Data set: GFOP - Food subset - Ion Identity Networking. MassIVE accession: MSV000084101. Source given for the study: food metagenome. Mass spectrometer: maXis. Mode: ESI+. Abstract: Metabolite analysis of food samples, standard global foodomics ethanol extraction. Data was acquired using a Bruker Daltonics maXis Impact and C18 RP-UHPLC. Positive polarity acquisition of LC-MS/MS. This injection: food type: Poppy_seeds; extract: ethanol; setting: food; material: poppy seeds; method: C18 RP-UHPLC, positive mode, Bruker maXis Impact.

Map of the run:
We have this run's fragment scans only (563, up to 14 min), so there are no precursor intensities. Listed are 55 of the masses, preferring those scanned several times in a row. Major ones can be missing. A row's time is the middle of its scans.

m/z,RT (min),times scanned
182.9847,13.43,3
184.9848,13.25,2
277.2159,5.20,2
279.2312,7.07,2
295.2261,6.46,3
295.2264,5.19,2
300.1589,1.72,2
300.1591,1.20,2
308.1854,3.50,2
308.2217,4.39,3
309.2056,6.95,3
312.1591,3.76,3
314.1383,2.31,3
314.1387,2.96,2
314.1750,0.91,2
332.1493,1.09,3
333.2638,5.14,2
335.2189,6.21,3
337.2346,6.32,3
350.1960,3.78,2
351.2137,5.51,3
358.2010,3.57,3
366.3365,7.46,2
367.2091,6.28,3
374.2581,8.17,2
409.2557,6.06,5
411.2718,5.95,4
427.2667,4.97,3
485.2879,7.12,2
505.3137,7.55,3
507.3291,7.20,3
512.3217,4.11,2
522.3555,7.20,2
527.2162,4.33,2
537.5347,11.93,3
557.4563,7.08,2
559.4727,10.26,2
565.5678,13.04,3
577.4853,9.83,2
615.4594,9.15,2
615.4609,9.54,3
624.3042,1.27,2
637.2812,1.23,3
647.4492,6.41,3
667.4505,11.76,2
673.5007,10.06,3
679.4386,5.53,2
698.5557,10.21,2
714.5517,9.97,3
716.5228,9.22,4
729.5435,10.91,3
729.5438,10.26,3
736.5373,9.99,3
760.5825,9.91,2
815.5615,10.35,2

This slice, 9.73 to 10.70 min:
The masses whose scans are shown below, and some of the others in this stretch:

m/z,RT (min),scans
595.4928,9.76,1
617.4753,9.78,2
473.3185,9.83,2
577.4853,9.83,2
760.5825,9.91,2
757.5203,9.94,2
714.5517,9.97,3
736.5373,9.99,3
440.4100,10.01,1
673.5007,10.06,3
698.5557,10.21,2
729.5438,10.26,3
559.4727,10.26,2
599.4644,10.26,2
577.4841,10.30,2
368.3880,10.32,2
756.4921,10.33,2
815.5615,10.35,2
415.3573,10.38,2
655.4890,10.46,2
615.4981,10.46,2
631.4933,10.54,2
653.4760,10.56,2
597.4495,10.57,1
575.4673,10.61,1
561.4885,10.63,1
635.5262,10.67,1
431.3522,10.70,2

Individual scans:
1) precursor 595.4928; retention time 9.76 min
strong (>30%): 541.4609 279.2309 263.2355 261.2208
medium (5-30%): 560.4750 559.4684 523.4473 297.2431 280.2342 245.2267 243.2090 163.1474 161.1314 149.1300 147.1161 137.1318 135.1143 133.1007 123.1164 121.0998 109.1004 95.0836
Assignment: Ion C36H67O6+, likely [M+H]+ of C36H66O6; structure open.
Fragment ions:
- 109.1004: C8H13+
- 123.1164: C9H15+
- 133.1007: C10H13+
- 137.1318: C10H17+
- 147.1161: C11H15+
- 161.1314: C12H17+
- 163.1474: C12H19+
- 243.2090: C18H27+
- 245.2267: C18H29+
- 261.2208: C18H29O+
- 263.2355: C18H31O+
- 279.2309: C18H31O2+
- 297.2431: C18H33O3+
- 523.4473: C36H59O2+
- 541.4609: C36H61O3+ loss of 3 H2O
- 559.4684: C36H63O4+ loss of 2 H2O

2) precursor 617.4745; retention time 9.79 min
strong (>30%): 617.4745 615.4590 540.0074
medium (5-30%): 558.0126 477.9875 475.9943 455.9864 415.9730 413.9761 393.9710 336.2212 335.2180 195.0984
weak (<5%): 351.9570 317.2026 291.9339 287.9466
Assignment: Elutes with scan 1, and together they fit one molecule, C36H66O6, as [M+H]+ there and [M+Na]+ here. So this ion is probably C36H66NaO6+.

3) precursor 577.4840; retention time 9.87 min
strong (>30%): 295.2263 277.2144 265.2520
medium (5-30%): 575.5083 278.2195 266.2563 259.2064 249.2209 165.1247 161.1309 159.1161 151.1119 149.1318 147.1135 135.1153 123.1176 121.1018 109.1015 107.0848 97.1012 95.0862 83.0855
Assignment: Ion formula probably C36H65O5+.
Fragment ions:
- 83.0855: C6H11+
- 95.0862: C7H11+
- 97.1012: C7H13+
- 107.0848: C8H11+
- 109.1015: C8H13+
- 121.1018: C9H13+
- 149.1318: C11H17+
- 151.1119: C10H15O+
- 159.1161: C12H15+
- 249.2209: C17H29O+
- 259.2064: C18H27O+
- 265.2520: C18H33O+
- 277.2144: C18H29O2+
- 295.2263: C18H31O3+

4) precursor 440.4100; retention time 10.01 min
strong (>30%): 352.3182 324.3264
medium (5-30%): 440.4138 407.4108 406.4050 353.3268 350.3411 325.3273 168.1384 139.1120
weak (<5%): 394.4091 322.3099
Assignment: Ion C27H54NO3+, likely [M+H]+ of C27H53NO3; structure open.
Fragment ions:
- 139.1120: C9H15O+
- 168.1384: C10H18NO+
- 322.3099: C21H40NO+
- 324.3264: C21H42NO+
- 350.3411: C23H44NO+ loss of C4H10O2
- 352.3182: C22H42NO2+ loss of C5H12O
- 440.4138: precursor

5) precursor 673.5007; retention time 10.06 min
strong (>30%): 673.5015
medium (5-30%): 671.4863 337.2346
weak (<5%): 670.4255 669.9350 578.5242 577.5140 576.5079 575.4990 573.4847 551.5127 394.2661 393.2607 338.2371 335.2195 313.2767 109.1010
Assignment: Ion formula probably C39H70NaO7+.

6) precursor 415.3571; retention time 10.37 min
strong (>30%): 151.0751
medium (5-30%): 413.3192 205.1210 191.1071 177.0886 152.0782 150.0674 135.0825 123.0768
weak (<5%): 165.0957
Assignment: Ion formula probably C28H47O2+. Class: Prenol lipids.
Fragment ions:
- 151.0751: C9H11O2+
- 191.1071: C12H15O2+
- 205.1210: C13H17O2+
Candidates for C28H46O2 [M+H]+, with the chance of each:
- CC(C)=CCCC(C)CCCC(C)CCCC1(C)CCc2cc(O)c(C)c(C)c2O1, p=0.28
- CC(C)=CCCC(C)CCCC(C)CCCC1(C)CCc2c(C)c(O)cc(C)c2O1, p=0.13
- other, p=0.59

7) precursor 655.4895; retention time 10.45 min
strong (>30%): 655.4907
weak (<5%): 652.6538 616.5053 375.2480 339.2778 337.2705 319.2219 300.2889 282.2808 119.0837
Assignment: Ion C39H68NaO6+, likely [M+Na]+ of C39H68O6; structure open. A better scan would help confirm this.
Fragment ions:
- 319.2219: C18H32NaO3+
- 337.2705: C19H38NaO3+
- 375.2480: C21H36NaO4+
- 655.4907: precursor

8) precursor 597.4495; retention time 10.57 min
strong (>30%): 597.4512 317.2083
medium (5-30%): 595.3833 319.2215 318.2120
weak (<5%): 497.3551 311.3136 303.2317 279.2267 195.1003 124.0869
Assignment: Ion formula probably C36H62NaO5+. Another ion of the same compound would help confirm this.
Fragment ions:
- 195.1003: C11H15O3+
- 303.2317: C20H31O2+
- 317.2083: C18H30NaO3+
- 597.4512: precursor

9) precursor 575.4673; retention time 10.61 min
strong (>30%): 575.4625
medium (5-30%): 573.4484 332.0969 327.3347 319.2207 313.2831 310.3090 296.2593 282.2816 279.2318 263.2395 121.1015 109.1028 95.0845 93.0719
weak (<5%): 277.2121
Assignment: Ion formula probably C36H63O5+.

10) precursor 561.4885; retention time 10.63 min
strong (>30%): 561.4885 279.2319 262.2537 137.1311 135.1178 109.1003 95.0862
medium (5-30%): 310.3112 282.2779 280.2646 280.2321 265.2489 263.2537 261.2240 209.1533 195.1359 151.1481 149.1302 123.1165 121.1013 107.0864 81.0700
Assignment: Fragments with one fitting formula: 151.1481 C11H19+, 123.1165 C9H15+, 121.1013 C9H13+, 109.1003 C8H13+, 95.0862 C7H11+, 81.0700 C6H9+. No confident formula. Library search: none.

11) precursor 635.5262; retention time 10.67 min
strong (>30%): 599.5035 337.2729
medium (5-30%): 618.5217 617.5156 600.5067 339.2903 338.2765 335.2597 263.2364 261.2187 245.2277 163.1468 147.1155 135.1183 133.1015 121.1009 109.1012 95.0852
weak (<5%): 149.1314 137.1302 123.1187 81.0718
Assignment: Ion formula probably C39H71O6+.
Fragment ions:
- 95.0852: C7H11+
- 109.1012: C8H13+
- 121.1009: C9H13+
- 133.1015: C10H13+
- 147.1155: C11H15+
- 163.1468: C12H19+
- 263.2364: C18H31O+
- 337.2729: C21H37O3+
- 339.2903: C21H39O3+
- 599.5035: C39H67O4+ loss of 2 H2O
- 617.5156: C39H69O5+ loss of H2O

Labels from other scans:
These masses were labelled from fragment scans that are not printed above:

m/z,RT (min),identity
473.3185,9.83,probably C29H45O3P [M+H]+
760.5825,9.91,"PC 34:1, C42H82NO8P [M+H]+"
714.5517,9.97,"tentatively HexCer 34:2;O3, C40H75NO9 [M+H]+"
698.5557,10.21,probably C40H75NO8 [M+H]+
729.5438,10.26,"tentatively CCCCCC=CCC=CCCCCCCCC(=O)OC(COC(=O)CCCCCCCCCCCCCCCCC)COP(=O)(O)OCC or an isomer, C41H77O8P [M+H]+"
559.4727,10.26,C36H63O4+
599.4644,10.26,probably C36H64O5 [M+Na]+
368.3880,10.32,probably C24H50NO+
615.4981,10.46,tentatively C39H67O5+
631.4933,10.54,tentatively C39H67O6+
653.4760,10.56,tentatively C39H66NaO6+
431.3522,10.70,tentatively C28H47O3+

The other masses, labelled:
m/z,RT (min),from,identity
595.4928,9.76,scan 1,probably C36H66O6 [M+H]+
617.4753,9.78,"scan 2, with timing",probably [M+Na]+ of the molecule that gives 595.4928 (C36H66O6)
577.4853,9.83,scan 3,tentatively C36H65O5+
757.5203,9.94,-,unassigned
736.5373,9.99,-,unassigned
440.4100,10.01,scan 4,probably C27H53NO3 [M+H]+
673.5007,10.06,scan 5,tentatively C39H70NaO7+
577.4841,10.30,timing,probably [M+H]+ of the molecule that gives 599.4644 (C36H64O5)
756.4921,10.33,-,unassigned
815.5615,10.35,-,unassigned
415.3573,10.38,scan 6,tentatively C28H47O2+
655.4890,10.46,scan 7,probably C39H68O6 [M+Na]+
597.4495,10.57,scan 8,tentatively C36H62NaO5+
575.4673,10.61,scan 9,tentatively C36H63O5+
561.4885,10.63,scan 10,unassigned
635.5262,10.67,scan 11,tentatively C39H71O6+

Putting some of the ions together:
- At 9.76 min, 2 masses probably come from one molecule, C36H66O6: 595.4928 [M+H]+ and 617.4753 [M+Na]+.
- At 10.26 min, 2 masses probably come from one molecule, C36H64O5: 599.4644 [M+Na]+ and 577.4841 [M+H]+.